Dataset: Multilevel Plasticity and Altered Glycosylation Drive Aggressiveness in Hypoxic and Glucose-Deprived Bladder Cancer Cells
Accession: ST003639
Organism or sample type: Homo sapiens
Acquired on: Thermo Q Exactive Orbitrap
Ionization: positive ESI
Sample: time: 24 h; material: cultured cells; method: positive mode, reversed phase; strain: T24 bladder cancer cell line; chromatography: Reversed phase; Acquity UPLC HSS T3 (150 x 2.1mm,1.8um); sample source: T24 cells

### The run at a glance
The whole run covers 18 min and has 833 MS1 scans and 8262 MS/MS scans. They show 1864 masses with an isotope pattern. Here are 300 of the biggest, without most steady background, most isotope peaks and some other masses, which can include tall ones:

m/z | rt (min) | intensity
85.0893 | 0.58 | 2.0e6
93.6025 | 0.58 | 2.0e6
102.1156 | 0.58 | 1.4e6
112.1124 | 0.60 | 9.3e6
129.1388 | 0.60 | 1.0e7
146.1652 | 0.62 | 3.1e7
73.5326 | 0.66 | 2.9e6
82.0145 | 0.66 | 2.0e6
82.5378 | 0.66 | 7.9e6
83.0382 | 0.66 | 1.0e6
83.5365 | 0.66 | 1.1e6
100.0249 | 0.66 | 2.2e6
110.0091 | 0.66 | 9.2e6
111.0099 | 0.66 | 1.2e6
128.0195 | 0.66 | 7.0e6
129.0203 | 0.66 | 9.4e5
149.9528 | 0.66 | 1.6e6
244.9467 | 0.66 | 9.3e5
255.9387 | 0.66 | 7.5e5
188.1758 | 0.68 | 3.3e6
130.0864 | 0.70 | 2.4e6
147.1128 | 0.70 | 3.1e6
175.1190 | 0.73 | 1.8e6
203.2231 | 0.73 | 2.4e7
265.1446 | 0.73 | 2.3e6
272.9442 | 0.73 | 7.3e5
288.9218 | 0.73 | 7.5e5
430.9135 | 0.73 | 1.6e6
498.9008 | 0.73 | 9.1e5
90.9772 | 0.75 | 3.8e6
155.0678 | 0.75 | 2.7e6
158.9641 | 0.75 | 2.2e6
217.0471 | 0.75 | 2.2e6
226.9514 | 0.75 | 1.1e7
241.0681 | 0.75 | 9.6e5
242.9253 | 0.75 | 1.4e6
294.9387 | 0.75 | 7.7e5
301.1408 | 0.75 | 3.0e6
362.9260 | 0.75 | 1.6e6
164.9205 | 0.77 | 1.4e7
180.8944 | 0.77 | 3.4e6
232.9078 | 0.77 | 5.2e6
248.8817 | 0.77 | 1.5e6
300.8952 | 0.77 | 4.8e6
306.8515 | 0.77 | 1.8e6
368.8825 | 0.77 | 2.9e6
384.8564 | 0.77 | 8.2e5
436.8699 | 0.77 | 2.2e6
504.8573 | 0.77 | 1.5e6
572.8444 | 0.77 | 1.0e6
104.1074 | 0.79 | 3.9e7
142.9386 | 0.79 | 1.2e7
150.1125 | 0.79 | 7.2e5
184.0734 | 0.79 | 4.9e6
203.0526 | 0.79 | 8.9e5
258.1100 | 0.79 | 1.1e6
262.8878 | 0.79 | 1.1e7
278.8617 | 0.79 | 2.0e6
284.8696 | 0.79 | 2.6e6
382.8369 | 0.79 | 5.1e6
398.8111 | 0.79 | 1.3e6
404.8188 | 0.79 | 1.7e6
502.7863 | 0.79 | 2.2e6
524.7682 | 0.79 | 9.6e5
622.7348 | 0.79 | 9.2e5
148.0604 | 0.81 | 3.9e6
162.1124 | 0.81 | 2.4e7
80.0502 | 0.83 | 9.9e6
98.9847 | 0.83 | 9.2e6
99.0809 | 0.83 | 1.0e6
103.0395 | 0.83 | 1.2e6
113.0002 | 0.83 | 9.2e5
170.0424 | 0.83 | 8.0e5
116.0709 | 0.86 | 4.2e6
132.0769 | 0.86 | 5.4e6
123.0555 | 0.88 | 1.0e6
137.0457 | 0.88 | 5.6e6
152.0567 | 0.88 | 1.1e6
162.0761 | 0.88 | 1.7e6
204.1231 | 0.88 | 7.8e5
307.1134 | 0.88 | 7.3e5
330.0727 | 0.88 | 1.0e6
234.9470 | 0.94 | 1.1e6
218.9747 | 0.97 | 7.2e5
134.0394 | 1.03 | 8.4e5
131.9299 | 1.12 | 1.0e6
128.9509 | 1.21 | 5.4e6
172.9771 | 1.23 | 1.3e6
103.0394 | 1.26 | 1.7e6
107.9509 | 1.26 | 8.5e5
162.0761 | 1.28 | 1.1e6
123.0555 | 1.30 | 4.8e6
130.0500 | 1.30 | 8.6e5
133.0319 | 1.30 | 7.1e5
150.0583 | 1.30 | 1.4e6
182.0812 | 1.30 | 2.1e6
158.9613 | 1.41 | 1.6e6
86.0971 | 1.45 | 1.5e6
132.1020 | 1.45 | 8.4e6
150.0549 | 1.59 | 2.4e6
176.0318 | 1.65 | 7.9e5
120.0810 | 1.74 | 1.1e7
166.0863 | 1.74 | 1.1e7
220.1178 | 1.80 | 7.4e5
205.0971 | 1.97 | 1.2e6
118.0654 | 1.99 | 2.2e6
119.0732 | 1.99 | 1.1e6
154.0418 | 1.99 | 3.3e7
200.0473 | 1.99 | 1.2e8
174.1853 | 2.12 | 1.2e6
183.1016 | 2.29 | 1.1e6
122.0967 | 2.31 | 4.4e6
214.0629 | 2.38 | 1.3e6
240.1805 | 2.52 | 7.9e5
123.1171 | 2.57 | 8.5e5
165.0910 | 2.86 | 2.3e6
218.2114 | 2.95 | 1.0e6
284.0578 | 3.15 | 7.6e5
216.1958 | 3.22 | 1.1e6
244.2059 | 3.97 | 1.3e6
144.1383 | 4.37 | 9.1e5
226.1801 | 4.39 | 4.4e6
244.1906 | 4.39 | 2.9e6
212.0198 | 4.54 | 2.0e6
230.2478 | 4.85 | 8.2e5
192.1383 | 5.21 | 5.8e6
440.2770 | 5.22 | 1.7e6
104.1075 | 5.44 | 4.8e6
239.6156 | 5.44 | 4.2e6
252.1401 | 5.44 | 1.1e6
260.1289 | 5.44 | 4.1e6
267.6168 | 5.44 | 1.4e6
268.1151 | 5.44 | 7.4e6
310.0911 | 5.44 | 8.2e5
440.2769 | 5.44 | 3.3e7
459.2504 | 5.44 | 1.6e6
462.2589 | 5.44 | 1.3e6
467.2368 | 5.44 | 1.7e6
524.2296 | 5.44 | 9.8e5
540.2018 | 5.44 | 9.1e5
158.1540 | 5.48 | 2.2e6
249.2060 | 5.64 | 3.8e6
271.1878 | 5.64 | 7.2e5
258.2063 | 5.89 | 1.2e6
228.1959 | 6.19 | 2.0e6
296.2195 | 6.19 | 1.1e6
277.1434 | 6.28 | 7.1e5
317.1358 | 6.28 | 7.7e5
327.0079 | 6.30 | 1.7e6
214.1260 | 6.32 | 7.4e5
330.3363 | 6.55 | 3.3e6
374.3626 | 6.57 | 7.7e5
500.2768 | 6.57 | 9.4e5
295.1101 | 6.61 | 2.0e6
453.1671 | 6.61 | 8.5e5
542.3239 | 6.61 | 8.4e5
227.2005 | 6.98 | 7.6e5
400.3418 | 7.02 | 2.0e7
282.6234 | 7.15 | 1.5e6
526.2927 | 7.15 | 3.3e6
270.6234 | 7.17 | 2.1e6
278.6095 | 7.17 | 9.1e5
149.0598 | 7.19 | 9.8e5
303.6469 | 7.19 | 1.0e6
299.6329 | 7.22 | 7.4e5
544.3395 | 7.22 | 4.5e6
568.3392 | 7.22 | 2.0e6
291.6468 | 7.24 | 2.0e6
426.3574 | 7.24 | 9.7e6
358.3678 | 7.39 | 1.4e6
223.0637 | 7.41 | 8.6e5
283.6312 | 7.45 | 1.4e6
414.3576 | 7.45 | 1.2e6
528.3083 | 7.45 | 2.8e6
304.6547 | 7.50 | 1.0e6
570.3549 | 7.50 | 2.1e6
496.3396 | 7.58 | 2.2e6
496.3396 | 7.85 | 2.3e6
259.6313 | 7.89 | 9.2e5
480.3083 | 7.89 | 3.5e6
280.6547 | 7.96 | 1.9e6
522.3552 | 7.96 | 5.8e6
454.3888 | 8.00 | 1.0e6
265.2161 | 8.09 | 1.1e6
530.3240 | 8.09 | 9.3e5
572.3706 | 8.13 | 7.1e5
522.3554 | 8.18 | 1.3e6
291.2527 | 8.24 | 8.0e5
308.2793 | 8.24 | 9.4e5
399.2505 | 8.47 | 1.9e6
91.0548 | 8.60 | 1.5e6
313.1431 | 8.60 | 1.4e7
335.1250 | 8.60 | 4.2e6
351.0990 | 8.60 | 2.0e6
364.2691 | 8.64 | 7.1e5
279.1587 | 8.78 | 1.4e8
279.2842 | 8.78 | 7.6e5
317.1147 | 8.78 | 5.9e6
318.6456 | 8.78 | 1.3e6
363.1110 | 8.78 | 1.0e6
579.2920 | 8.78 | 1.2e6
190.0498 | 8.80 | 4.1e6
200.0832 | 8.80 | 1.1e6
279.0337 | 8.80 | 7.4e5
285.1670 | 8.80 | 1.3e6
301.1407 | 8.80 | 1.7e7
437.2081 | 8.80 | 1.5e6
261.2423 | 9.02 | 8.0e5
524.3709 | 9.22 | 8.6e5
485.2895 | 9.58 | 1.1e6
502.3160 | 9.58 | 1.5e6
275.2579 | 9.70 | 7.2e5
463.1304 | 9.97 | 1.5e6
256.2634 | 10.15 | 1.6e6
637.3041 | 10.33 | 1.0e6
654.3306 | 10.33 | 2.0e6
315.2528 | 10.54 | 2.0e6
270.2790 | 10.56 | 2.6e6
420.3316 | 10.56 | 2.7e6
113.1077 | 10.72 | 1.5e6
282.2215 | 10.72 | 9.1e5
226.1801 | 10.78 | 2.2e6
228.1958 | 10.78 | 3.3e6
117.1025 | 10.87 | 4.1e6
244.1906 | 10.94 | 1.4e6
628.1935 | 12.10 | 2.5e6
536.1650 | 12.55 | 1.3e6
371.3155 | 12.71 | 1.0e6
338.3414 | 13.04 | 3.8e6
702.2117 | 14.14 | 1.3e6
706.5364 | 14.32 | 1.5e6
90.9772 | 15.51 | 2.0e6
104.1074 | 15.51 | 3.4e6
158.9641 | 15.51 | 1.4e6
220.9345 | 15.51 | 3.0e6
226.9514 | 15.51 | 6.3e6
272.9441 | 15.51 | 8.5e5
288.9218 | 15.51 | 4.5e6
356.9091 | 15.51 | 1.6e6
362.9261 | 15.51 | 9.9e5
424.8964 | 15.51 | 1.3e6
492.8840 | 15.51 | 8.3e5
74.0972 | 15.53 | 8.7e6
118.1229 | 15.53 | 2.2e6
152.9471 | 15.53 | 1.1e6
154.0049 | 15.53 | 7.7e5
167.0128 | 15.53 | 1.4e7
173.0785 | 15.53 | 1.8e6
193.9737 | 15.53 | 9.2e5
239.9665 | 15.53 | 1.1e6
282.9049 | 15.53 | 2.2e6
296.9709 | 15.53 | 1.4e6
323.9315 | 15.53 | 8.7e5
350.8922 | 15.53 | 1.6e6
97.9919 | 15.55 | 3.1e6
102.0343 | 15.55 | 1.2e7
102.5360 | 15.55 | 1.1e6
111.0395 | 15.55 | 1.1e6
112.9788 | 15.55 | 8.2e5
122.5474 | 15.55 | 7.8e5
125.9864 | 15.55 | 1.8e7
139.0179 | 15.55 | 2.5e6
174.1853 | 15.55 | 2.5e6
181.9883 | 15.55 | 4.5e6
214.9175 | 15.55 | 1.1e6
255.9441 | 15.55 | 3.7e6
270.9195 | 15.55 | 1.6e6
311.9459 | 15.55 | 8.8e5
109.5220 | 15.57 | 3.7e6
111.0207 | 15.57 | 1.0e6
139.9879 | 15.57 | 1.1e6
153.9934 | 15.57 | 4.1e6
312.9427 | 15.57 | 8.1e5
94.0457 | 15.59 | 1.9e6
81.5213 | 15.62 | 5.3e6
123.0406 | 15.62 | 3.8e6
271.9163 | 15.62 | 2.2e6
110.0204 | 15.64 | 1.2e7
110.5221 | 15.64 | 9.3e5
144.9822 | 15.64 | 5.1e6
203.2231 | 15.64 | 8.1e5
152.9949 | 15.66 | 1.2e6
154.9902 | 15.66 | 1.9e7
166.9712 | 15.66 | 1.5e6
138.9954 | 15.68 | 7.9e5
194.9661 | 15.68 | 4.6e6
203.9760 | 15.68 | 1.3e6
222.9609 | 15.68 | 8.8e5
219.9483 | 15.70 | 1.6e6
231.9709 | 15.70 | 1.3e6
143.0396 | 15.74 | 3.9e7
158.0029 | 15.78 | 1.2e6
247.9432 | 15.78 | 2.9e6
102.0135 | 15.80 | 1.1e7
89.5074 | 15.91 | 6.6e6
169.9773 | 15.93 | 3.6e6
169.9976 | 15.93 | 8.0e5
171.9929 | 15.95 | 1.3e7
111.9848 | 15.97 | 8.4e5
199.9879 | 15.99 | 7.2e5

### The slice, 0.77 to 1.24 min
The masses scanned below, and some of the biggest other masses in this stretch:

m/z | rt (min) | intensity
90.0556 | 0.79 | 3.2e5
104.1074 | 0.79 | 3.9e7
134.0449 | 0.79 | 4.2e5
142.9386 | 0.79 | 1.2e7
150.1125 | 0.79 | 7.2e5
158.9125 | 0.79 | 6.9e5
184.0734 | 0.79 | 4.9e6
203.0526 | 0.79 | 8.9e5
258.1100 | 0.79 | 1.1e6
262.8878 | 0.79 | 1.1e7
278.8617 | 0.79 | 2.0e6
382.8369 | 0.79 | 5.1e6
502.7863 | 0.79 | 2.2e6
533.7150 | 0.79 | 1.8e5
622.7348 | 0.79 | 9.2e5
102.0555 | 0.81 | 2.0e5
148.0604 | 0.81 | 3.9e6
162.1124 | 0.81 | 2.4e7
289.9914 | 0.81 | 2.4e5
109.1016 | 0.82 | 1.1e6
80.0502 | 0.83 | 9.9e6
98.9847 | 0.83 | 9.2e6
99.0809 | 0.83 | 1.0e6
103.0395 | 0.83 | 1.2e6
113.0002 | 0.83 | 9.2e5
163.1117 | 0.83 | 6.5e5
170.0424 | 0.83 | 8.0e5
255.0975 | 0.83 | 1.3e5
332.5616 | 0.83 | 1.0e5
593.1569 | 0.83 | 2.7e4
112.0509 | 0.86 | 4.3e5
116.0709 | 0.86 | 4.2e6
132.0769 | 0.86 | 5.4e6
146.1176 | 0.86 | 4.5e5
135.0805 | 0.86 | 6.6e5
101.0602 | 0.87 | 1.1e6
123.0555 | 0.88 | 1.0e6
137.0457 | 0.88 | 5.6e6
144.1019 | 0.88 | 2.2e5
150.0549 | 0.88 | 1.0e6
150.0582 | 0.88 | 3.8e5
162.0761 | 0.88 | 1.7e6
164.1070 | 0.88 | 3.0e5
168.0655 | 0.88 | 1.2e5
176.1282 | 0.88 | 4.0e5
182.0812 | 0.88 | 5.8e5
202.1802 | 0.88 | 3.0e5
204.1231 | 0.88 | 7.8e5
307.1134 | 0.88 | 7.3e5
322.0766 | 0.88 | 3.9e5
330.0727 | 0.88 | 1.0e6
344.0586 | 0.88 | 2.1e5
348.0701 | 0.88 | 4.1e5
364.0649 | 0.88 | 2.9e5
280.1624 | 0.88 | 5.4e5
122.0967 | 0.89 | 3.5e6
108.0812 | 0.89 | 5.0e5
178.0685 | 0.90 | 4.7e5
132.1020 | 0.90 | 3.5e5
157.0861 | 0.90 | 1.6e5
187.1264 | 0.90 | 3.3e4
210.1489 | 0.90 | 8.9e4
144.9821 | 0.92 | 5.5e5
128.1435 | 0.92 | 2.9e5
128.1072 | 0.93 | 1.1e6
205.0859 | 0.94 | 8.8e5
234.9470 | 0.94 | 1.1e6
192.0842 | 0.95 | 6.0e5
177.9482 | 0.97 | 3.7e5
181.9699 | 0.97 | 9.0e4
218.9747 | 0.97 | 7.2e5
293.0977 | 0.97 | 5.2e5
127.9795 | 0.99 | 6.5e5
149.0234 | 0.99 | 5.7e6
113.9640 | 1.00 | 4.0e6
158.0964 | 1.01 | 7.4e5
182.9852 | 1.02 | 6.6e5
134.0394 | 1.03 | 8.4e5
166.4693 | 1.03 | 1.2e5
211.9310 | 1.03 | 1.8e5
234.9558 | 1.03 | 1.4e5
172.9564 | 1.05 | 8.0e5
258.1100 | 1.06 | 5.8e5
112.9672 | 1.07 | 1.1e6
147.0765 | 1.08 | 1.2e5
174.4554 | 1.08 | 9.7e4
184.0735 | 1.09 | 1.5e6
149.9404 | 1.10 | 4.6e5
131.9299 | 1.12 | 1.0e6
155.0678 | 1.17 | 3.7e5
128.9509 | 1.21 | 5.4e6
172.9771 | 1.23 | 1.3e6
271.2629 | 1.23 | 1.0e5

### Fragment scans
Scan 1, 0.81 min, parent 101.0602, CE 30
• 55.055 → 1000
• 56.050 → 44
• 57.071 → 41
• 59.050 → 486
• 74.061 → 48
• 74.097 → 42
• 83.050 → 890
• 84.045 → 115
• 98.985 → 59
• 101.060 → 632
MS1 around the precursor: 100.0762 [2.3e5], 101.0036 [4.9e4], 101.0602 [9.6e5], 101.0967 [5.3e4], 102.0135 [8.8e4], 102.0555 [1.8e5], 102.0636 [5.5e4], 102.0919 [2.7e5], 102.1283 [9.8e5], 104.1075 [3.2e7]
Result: Likely formula C5H8O2 ([M+H]+, ion C5H9O2+). (p = 0.97).
Chance of each structure for C5H8O2 [M+H]+: Acetylacetone, CC(=O)CC(C)=O, p=0.35; 4-Oxopentanal, CC(=O)CCC=O, p=0.10; Glutaraldehyde, O=CCCCC=O, p=0.09; none of these, p=0.46
Peak formulas, by exact mass: m/z 55.055 C4H7+; m/z 57.071 C4H9+; m/z 59.050 C3H7O+; m/z 83.050 C5H7O+; m/z 101.060 C5H9O2+ precursor

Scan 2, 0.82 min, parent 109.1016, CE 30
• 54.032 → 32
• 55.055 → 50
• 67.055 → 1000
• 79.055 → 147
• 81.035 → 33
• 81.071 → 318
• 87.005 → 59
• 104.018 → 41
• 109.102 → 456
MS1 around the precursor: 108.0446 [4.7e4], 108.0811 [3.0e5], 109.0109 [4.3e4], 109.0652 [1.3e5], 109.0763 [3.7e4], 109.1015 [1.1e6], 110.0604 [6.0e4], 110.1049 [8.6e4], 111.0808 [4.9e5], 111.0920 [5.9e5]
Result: The ion is C8H13+. (p = 1.00).
Peak formulas, by exact mass: m/z 55.055 C4H7+; m/z 67.055 C5H7+; m/z 79.055 C6H7+; m/z 81.071 C6H9+; m/z 109.102 C8H13+ precursor

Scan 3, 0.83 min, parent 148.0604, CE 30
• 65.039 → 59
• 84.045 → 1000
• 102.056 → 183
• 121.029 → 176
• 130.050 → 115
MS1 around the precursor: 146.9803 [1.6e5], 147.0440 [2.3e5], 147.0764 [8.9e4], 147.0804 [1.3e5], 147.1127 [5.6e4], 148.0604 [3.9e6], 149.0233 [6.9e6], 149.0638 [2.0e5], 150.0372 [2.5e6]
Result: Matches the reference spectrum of glutamic acid. Formula C5H9NO4, ion [M+H]+, structure NC(CCC(=O)O)C(=O)O. Class: Organic acids and derivatives > Carboxylic acids and derivatives.
Peak formulas, by exact mass: m/z 84.045 C4H6NO+; m/z 102.056 C4H8NO2+; m/z 130.050 C5H8NO3+

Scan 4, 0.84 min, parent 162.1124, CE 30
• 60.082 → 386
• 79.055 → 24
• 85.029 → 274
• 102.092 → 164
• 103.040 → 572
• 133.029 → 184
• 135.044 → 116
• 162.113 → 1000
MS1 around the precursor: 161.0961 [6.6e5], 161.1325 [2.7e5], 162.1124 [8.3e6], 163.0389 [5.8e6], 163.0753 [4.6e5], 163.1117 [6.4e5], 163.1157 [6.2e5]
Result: The ion is C7H16NO3+. (p = 1.00).
Peak formulas, by exact mass: m/z 60.082 C3H10N+; m/z 79.055 C6H7+; m/z 85.029 C4H5O2+; m/z 102.092 C5H12NO+; m/z 103.040 C4H7O3+; m/z 162.113 C7H16NO3+ precursor

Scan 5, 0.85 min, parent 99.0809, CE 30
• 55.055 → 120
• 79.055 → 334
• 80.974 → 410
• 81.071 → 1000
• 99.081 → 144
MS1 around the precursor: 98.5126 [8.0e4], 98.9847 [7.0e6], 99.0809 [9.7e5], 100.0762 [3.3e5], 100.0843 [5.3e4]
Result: The ion is C6H11O+. (p = 1.00).
Peak formulas, by exact mass: m/z 55.055 C4H7+; m/z 81.071 C6H9+; m/z 99.081 C6H11O+ precursor

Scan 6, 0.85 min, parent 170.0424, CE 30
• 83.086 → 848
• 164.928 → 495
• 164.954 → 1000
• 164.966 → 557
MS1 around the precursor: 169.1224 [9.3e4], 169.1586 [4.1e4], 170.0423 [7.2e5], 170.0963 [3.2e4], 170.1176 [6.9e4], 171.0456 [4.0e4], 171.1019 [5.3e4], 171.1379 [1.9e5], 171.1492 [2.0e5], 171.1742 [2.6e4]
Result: Elutes with scan 3, and together they fit one molecule, C5H9NO4, as [M+H]+ there and [M+Na]+ here. That would make the ion C5H9NNaO4+.

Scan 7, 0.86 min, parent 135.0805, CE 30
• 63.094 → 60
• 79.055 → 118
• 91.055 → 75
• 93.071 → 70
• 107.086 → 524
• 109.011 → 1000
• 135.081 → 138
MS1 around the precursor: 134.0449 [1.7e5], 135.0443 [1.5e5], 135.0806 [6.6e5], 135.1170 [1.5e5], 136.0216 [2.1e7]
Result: The ion is C9H11O+.

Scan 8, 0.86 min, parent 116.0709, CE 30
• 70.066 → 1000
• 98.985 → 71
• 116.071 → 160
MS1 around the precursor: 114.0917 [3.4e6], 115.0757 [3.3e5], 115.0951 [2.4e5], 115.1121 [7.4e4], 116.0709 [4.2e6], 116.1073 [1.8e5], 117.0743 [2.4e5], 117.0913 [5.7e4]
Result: The ion is C5H10NO2+. (p = 1.00). Likely class: Carboxylic acids and derivatives. Possibly formed in the source.
Peak formulas, by exact mass: m/z 70.066 C4H8N+; m/z 116.071 C5H10NO2+ precursor

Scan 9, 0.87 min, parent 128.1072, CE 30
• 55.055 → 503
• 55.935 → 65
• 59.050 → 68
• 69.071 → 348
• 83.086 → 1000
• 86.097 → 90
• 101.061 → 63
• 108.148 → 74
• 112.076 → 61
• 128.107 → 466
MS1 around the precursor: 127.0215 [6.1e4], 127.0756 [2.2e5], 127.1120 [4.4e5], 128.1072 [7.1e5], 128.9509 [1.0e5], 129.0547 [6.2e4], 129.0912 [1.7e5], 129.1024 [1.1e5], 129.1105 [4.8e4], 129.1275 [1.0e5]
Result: The ion is C7H14NO+. (p = 1.00).
Peak formulas, by exact mass: m/z 55.055 C4H7+; m/z 59.050 C3H7O+; m/z 69.071 C5H9+; m/z 83.086 C6H11+; m/z 86.097 C5H12N+; m/z 112.076 C6H10NO+; m/z 128.107 C7H14NO+ precursor

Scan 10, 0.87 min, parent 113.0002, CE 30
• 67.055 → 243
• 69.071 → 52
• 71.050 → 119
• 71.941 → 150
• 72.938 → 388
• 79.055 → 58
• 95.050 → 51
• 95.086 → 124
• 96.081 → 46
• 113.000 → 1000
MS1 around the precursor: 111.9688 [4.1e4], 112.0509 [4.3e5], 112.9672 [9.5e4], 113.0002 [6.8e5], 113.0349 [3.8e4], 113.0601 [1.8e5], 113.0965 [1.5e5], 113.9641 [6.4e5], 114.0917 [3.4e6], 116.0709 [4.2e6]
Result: Formula: undetermined. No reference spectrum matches.

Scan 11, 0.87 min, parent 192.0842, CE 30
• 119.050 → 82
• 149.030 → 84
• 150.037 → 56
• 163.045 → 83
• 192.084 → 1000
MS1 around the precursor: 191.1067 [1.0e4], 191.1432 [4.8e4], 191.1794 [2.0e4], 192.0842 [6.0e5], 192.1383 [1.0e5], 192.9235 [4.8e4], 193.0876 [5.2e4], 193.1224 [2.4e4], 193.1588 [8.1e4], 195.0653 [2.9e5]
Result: The ion is C11H14NS+. (p = 0.99).
Peak formulas, by exact mass: m/z 149.030 C8H7NS+•; m/z 150.037 C8H8NS+; m/z 163.045 C9H9NS+•; m/z 192.084 C11H14NS+ precursor

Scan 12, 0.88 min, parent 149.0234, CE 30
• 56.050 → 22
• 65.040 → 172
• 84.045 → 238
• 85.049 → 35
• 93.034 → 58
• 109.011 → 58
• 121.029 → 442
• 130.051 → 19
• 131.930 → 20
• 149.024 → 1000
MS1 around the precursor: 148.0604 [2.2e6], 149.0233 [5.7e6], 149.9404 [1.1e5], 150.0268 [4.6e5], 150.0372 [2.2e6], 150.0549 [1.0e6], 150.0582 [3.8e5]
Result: The ion is C8H5O3+. Possibly formed in the source. (p = 1.00).
Peak formulas, by exact mass: m/z 65.040 C5H5+; m/z 93.034 C6H5O+; m/z 121.029 C7H5O2+; m/z 149.024 C8H5O3+ precursor

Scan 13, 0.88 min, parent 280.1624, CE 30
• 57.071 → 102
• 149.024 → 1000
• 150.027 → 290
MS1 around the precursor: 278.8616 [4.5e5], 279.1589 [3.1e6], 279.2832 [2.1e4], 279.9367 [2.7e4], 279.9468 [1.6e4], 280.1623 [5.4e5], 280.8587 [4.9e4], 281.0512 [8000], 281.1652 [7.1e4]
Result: Tentatively Dibutyl phthalate, CCCCOC(=O)c1ccccc1C(=O)OCCCC or a related isomer (C16H22O4, [M+H]+). (p = 0.52) Likely class: Benzene and substituted derivatives. The selected precursor is its M+1 isotope peak.

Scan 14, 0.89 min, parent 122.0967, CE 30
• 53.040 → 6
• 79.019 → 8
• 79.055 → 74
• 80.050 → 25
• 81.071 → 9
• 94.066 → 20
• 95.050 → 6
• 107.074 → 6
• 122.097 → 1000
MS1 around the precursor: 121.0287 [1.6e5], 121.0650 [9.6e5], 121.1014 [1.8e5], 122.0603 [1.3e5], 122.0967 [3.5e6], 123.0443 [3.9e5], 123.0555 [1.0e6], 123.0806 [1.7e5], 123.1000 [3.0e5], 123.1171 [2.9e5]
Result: The ion is C8H12N+. (p = 1.00).
Peak formulas, by exact mass: m/z 53.040 C4H5+; m/z 79.055 C6H7+; m/z 80.050 C5H6N+; m/z 81.071 C6H9+; m/z 94.066 C6H8N+; m/z 122.097 C8H12N+ precursor

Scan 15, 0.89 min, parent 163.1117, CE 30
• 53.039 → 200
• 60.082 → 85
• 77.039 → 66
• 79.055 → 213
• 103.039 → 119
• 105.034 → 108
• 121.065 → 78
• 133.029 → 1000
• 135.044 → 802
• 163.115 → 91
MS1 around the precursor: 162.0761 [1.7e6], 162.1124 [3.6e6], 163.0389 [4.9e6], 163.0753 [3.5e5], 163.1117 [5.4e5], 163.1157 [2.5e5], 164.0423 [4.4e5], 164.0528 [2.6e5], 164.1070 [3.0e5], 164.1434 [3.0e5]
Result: Ion formula probably C11H15O+. The call may need more than this one scan. The spectrum may be mixed.

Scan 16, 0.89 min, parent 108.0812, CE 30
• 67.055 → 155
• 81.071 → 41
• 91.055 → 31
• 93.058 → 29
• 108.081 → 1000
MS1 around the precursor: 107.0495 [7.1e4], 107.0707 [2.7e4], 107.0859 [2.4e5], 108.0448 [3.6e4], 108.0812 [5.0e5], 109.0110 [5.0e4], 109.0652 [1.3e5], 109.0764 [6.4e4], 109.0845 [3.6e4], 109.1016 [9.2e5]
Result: The ion is C7H10N+. (p = 0.99).
Peak formulas, by exact mass: m/z 67.055 C5H7+; m/z 81.071 C6H9+; m/z 91.055 C7H7+; m/z 93.058 C6H7N+•; m/z 108.081 C7H10N+ precursor

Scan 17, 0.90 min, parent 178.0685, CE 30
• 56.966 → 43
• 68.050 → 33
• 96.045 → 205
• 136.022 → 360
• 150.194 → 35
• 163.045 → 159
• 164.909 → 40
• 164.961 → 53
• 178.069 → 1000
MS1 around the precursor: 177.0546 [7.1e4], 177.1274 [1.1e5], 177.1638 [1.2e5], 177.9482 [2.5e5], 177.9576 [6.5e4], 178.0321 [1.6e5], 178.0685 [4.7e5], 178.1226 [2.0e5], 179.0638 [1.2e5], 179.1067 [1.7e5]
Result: The ion is C10H12NS+. (p = 0.99).
Peak formulas, by exact mass: m/z 68.050 C4H6N+; m/z 136.022 C7H6NS+; m/z 163.045 C9H9NS+•; m/z 178.069 C10H12NS+ precursor

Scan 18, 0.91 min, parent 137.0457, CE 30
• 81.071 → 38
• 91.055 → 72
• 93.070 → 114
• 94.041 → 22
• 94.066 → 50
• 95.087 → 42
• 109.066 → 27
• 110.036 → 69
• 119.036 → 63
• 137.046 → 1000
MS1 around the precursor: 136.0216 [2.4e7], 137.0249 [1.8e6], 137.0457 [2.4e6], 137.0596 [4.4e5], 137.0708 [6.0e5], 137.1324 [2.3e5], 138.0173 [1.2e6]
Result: Likely formula C5H4N4O ([M+H]+, ion C5H5N4O+). The spectrum may be mixed.

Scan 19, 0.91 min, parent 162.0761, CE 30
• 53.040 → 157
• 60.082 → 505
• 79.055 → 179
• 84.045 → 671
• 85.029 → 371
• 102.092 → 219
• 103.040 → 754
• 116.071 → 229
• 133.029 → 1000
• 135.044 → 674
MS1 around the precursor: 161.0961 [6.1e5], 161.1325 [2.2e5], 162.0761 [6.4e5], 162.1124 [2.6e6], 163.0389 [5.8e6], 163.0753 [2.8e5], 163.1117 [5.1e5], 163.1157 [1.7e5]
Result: Tentatively Glutamic acid gamma methyl ester, COC(=O)CCC(N)C(=O)O (C6H11NO4, [M+H]+). (p = 0.63) The spectrum may be mixed.
Chance of each structure for C6H11NO4 [M+H]+: Glutamic acid gamma methyl ester, COC(=O)CCC(N)C(=O)O, p=0.63; methyl glutamate, COC(=O)C(N)CCC(=O)O, p=0.03; none of these, p=0.34
Peak formulas, by exact mass: m/z 53.040 C4H5+; m/z 60.082 C3H10N+; m/z 84.045 C4H6NO+; m/z 85.029 C4H5O2+; m/z 103.040 C4H7O3+; m/z 116.071 C5H10NO2+

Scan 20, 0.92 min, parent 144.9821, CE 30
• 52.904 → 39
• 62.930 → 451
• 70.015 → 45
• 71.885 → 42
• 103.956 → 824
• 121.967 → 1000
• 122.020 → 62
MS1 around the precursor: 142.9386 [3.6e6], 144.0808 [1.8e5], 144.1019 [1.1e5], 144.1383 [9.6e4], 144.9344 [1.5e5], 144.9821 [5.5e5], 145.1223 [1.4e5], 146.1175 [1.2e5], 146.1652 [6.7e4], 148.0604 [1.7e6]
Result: Reads as inorganic or metal-containing ion. (p = 0.80)

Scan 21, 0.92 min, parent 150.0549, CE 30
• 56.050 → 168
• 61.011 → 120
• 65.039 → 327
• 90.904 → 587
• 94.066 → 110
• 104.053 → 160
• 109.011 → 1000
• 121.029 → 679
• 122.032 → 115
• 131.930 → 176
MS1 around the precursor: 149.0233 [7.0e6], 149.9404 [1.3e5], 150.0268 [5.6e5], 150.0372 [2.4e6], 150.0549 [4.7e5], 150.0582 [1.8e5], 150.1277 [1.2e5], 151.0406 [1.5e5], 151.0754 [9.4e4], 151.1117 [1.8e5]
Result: Ion formula probably C8H8NO2+. The spectrum may be mixed.

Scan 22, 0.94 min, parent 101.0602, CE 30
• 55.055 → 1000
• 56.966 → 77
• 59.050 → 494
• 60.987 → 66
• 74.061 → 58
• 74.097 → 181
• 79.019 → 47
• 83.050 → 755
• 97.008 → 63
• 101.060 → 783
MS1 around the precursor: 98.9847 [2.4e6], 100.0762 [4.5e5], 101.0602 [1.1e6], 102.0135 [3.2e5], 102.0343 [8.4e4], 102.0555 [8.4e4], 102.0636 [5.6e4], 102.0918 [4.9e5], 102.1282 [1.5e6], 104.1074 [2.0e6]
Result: Likely formula C5H8O2 ([M+H]+, ion C5H9O2+). (p = 0.98).
Chance of each structure for C5H8O2 [M+H]+: Acetylacetone, CC(=O)CC(C)=O, p=0.35; 4-Oxopentanal, CC(=O)CCC=O, p=0.10; Glutaraldehyde, O=CCCCC=O, p=0.09; none of these, p=0.46
Peak formulas, by exact mass: m/z 55.055 C4H7+; m/z 59.050 C3H7O+; m/z 83.050 C5H7O+; m/z 101.060 C5H9O2+ precursor

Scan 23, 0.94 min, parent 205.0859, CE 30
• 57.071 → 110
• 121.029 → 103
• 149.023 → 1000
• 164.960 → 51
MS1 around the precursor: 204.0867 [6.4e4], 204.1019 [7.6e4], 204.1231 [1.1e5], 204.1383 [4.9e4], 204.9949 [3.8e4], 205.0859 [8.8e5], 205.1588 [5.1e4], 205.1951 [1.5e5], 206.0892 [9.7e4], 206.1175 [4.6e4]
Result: The ion is C12H13O3+. (p = 1.00).
Peak formulas, by exact mass: m/z 57.071 C4H9+; m/z 121.029 C7H5O2+; m/z 149.023 C8H5O3+

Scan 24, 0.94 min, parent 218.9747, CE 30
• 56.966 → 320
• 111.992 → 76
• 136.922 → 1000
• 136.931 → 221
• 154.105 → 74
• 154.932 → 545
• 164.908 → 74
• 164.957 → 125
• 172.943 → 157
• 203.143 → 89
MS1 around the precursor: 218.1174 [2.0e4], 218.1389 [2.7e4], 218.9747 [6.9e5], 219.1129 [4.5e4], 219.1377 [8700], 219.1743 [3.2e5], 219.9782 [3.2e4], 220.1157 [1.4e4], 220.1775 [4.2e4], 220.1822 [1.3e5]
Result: Reads as inorganic or metal-containing ion. (p = 0.65)

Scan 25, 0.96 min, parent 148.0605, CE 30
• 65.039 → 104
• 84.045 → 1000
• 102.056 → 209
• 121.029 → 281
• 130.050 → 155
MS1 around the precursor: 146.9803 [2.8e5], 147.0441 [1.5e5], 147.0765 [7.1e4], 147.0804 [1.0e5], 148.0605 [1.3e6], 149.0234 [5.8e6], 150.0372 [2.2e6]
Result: [M+H]+ of glutamic acid (C5H9NO4); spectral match. NC(CCC(=O)O)C(=O)O No standard was run, so an isomer is possible.
Peak formulas, by exact mass: m/z 84.045 C4H6NO+; m/z 102.056 C4H8NO2+; m/z 130.050 C5H8NO3+

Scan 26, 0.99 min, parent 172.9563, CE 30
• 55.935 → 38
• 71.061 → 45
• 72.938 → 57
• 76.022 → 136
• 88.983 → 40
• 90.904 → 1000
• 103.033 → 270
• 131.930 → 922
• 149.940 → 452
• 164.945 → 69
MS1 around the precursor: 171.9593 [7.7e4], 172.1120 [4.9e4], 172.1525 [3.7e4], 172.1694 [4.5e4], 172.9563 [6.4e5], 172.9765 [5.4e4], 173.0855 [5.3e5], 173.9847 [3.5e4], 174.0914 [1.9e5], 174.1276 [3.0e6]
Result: Reads as inorganic or metal-containing ion. (p = 0.80) The spectrum may be mixed.

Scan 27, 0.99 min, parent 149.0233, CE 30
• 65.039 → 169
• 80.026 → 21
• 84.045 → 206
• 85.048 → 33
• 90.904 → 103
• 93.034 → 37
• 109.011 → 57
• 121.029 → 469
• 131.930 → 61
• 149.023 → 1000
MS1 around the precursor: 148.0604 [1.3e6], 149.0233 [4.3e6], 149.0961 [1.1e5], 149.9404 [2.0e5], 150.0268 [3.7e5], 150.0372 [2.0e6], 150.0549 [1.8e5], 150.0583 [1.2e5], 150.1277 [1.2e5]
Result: The ion is C8H5O3+. Possibly formed in the source. (p = 1.00).
Peak formulas, by exact mass: m/z 65.039 C5H5+; m/z 93.034 C6H5O+; m/z 121.029 C7H5O2+; m/z 149.023 C8H5O3+ precursor

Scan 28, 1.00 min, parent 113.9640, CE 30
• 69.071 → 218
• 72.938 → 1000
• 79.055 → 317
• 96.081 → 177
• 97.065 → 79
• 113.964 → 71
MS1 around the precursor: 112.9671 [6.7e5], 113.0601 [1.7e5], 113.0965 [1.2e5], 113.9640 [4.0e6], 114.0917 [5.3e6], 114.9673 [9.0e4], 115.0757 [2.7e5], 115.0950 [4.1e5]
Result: Likely iron adduct ion: FeC2H4NO+. A better scan would help confirm this. (p = 0.95) The spectrum may be mixed.

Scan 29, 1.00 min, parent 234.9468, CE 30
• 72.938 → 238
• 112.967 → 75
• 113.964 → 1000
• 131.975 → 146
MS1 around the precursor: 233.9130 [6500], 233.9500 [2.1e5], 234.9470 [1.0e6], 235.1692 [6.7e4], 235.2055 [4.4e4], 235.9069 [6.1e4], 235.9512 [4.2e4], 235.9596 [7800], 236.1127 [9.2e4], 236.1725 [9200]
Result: Reads as inorganic or metal-containing ion. (p = 0.80)

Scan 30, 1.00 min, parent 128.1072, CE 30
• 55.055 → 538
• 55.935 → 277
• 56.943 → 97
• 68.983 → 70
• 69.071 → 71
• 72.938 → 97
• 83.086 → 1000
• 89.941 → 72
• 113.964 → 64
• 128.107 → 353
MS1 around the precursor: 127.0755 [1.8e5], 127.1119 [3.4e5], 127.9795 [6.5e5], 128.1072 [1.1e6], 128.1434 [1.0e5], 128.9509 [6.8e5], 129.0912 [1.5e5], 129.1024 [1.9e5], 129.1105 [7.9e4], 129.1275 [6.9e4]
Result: Ion formula probably C7H14NO+. A better scan would help confirm this. (p = 0.88).
Chance of each structure for C7H13NO [M+H]+: N-Cyclohexylformamide, O=CNC1CCCCC1, p=0.29; Cyclohexanecarboxamide, NC(=O)C1CCCCC1, p=0.25; 2,2,3-trimethylcyclopropane-1-carboxamide, CC1C(C(N)=O)C1(C)C, p=0.07; none of these, p=0.39
Peak formulas, by exact mass: m/z 55.055 C4H7+; m/z 69.071 C5H9+; m/z 83.086 C6H11+; m/z 128.107 C7H14NO+ precursor

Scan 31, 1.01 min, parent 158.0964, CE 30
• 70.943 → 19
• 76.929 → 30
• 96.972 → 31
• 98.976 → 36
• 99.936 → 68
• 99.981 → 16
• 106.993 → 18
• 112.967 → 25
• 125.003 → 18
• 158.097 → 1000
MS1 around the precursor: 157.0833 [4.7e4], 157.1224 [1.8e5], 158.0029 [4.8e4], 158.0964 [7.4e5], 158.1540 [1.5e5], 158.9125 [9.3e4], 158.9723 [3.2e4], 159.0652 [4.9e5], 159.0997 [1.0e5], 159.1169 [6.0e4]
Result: Reads as inorganic or metal-containing ion. A better scan would help confirm this. (p = 0.78)

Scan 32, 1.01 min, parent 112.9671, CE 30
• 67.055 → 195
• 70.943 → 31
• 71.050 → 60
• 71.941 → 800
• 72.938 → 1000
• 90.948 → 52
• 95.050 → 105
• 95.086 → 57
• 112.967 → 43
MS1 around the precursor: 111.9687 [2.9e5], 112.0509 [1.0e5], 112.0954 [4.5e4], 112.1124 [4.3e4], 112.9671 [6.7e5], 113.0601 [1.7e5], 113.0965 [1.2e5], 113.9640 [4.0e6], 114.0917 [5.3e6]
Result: Reads as inorganic or metal-containing ion. (p = 0.80)

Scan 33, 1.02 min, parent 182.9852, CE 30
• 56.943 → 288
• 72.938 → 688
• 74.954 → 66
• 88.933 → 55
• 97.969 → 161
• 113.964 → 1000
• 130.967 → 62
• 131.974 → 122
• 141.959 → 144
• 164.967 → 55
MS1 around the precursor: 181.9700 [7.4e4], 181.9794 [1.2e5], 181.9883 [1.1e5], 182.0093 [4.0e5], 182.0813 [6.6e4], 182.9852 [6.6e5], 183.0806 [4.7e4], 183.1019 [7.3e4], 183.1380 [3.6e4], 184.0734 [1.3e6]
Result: Reads as inorganic or metal-containing ion. (p = 0.80)

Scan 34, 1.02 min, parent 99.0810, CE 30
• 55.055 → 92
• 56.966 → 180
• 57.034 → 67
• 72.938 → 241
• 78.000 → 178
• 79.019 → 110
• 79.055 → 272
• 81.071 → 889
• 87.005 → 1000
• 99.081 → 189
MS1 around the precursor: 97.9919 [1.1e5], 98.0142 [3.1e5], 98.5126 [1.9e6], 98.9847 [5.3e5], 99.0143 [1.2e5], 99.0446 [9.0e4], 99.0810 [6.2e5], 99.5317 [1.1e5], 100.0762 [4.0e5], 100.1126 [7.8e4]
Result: The ion is C6H11O+. The spectrum may be mixed.

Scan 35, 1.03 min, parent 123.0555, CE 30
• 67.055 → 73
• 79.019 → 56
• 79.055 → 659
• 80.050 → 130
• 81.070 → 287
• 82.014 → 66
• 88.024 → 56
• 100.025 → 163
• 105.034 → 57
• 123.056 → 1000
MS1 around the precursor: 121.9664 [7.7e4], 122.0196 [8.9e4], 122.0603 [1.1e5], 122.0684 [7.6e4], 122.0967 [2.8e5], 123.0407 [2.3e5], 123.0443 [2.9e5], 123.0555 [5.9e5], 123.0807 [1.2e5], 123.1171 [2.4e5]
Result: Likely Nicotinamide, NC(=O)c1cccnc1 (C6H6N2O, [M+H]+). The spectrum may be mixed.

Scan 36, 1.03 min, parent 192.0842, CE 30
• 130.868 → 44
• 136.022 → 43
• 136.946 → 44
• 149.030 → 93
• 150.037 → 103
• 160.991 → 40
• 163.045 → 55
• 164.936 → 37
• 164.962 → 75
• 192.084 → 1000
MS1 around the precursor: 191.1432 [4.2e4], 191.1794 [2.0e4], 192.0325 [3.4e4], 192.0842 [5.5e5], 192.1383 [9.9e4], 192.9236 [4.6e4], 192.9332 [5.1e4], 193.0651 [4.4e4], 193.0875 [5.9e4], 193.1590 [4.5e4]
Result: Ion formula probably C11H14NS+. (p = 0.71).
Chance of each structure for C11H13NS [M+H]+: 2-Butyl-1,3-benzothiazole, CCCCc1nc2ccccc2s1, p=0.39; CC1(C)C=CNc2ccccc2S1 (in silico), p=0.03; none of these, p=0.58
Peak formulas, by exact mass: m/z 136.022 C7H6NS+; m/z 149.030 C8H7NS+•; m/z 150.037 C8H8NS+; m/z 163.045 C9H9NS+•; m/z 192.084 C11H14NS+ precursor

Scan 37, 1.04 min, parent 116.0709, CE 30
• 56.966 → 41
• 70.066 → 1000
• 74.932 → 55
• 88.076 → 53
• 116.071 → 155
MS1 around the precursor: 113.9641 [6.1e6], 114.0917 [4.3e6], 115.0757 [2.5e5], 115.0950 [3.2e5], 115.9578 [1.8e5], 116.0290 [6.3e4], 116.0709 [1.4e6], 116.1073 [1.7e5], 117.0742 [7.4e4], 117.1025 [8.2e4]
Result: Likely Proline, O=C(O)C1CCCN1 (C5H9NO2, [M+H]+). (p = 0.76). Likely class: Carboxylic acids and derivatives.
Chance of each structure for C5H9NO2 [M+H]+: Proline, O=C(O)C1CCCN1, p=0.76; none of these, p=0.24
Peak formulas, by exact mass: m/z 70.066 C4H8N+ pyrrolinium (proline/pyrrolidine immonium); m/z 88.076 C4H10NO+; m/z 116.071 C5H10NO2+ precursor

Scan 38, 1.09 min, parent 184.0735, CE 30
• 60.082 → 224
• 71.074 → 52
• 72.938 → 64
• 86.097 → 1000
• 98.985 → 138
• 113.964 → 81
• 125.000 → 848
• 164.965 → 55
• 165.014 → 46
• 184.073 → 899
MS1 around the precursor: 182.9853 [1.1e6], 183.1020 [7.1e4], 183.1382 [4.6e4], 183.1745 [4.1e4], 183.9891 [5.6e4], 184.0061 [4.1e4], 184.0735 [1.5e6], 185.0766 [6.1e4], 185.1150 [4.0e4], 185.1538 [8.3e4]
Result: Putatively Phosphocholine (C5H15NO4P, [M]+): C(C[N+](C)(C)C)OP(=O)(O)O. Compound class: Organonitrogen compounds.
Peak formulas, by exact mass: m/z 60.082 C3H10N+ protonated trimethylamine; m/z 86.097 C5H12N+; m/z 98.985 H4O4P+; m/z 125.000 C2H6O4P+; m/z 184.073 C5H15NO4P+ precursor

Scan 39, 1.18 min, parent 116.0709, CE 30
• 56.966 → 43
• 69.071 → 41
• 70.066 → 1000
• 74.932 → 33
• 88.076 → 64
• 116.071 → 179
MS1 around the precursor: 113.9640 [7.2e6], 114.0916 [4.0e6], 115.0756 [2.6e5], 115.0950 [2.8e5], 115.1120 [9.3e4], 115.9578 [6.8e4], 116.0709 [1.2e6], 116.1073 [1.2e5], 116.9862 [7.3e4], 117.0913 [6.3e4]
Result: Proline, O=C(O)C1CCCN1; C5H9NO2, [M+H]+. No standard was run. (p = 0.90). Likely class: Carboxylic acids and derivatives.
Chance of each structure for C5H9NO2 [M+H]+: Proline, O=C(O)C1CCCN1, p=0.90; none of these, p=0.10
Peak formulas, by exact mass: m/z 70.066 C4H8N+ pyrrolinium (proline/pyrrolidine immonium); m/z 88.076 C4H10NO+; m/z 116.071 C5H10NO2+ precursor

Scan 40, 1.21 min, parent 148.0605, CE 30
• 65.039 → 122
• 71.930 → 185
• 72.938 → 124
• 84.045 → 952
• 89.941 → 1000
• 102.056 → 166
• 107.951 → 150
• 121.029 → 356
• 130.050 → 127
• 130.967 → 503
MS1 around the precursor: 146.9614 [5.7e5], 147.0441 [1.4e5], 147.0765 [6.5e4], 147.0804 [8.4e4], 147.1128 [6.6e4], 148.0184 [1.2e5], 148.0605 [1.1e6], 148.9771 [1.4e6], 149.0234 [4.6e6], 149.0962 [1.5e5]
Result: The ion is C5H10NO4+. Much of the strong signal is not assigned to this ion.

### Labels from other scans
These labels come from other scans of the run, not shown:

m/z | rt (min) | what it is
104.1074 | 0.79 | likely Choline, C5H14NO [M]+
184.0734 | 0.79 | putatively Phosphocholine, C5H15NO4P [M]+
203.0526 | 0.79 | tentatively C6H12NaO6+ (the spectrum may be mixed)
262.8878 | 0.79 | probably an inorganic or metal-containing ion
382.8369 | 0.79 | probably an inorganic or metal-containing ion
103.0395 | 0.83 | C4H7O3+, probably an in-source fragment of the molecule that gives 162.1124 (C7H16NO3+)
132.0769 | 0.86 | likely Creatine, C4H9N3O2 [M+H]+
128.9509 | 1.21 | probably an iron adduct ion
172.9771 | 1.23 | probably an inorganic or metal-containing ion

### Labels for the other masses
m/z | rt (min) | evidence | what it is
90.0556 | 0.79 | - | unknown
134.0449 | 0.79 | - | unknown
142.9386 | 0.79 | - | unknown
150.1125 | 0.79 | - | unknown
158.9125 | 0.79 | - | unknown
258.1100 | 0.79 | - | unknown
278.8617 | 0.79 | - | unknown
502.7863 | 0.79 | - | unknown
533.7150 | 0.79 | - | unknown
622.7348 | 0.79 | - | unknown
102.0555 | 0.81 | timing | probably an in-source fragment of the molecule that gives 148.0604 (putatively glutamic acid)
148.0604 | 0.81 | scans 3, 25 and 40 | putatively glutamic acid, C5H9NO4 [M+H]+
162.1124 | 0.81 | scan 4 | C7H16NO3+
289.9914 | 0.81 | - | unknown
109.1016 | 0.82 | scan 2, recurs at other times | C8H13+ (perhaps background, or a peak's tail)
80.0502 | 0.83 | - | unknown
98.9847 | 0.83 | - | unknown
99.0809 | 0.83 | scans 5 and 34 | C6H11O+
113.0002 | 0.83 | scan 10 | unknown
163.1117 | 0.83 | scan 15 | tentatively C11H15O+ (the spectrum may be mixed)
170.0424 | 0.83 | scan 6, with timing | probably [M+Na]+ of the molecule that gives 148.0604 (putatively glutamic acid)
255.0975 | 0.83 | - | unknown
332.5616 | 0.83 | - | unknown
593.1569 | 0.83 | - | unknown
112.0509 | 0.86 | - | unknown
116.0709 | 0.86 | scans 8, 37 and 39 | likely Proline, C5H9NO2 [M+H]+
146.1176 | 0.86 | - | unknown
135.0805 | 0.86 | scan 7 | probably C9H11O+
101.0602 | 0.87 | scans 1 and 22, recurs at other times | probably C5H8O2 [M+H]+ (perhaps background, or a peak's tail)
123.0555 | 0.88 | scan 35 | likely Nicotinamide, C6H6N2O [M+H]+ (the spectrum may be mixed)
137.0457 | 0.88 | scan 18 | probably C5H4N4O [M+H]+ (the spectrum may be mixed)
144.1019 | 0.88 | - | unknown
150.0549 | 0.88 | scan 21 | tentatively C8H8NO2+ (the spectrum may be mixed)
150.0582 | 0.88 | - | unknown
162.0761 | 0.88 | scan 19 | tentatively Glutamic acid gamma methyl ester, C6H11NO4 [M+H]+ (the spectrum may be mixed)
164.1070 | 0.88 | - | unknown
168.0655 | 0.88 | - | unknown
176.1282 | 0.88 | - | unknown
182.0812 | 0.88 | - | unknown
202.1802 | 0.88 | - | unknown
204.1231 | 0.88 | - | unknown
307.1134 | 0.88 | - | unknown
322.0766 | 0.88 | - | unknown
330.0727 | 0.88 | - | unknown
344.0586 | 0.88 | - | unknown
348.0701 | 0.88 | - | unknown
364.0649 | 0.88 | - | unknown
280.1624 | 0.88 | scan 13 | perhaps an isotope peak of C16H23O4+
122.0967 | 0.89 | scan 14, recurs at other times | C8H12N+ (perhaps background, or a peak's tail)
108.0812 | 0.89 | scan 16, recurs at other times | C7H10N+ (perhaps background, or a peak's tail)
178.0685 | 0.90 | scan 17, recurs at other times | C10H12NS+ (perhaps background, or a peak's tail)
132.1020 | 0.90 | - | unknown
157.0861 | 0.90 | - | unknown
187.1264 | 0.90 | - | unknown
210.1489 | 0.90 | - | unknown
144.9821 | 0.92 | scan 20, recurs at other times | probably an inorganic or metal-containing ion (perhaps background, or a peak's tail)
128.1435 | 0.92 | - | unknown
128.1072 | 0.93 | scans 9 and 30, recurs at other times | C7H14NO+ (perhaps background, or a peak's tail)
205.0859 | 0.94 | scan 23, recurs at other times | C12H13O3+ (perhaps background, or a peak's tail)
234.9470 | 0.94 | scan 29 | probably an inorganic or metal-containing ion
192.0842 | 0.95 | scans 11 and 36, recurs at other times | C11H14NS+ (perhaps background, or a peak's tail)
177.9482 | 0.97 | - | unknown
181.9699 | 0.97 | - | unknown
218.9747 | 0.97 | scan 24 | probably an inorganic or metal-containing ion
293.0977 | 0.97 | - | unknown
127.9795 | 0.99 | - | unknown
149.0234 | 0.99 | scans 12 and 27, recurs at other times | C8H5O3+ (perhaps background, or a peak's tail)
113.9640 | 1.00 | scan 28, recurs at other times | probably an iron adduct ion (perhaps background, or a peak's tail)
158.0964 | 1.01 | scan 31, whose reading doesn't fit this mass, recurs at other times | unknown (perhaps background, or a peak's tail)
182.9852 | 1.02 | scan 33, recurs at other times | probably an inorganic or metal-containing ion (perhaps background, or a peak's tail)
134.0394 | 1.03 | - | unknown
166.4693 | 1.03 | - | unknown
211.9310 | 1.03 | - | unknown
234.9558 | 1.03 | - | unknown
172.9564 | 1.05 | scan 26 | probably an inorganic or metal-containing ion
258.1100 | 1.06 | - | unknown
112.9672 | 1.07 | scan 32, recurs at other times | probably an inorganic or metal-containing ion (perhaps background, or a peak's tail)
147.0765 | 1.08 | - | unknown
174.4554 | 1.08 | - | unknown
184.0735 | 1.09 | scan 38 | putatively Phosphocholine, C5H15NO4P [M]+
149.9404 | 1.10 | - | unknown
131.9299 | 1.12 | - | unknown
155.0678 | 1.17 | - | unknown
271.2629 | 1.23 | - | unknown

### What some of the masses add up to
- At 0.81 min, 3 masses probably come from one molecule, putatively glutamic acid (C5H9NO4): 148.0604 [M+H]+, 170.0424 [M+Na]+ and 102.0555 fragment.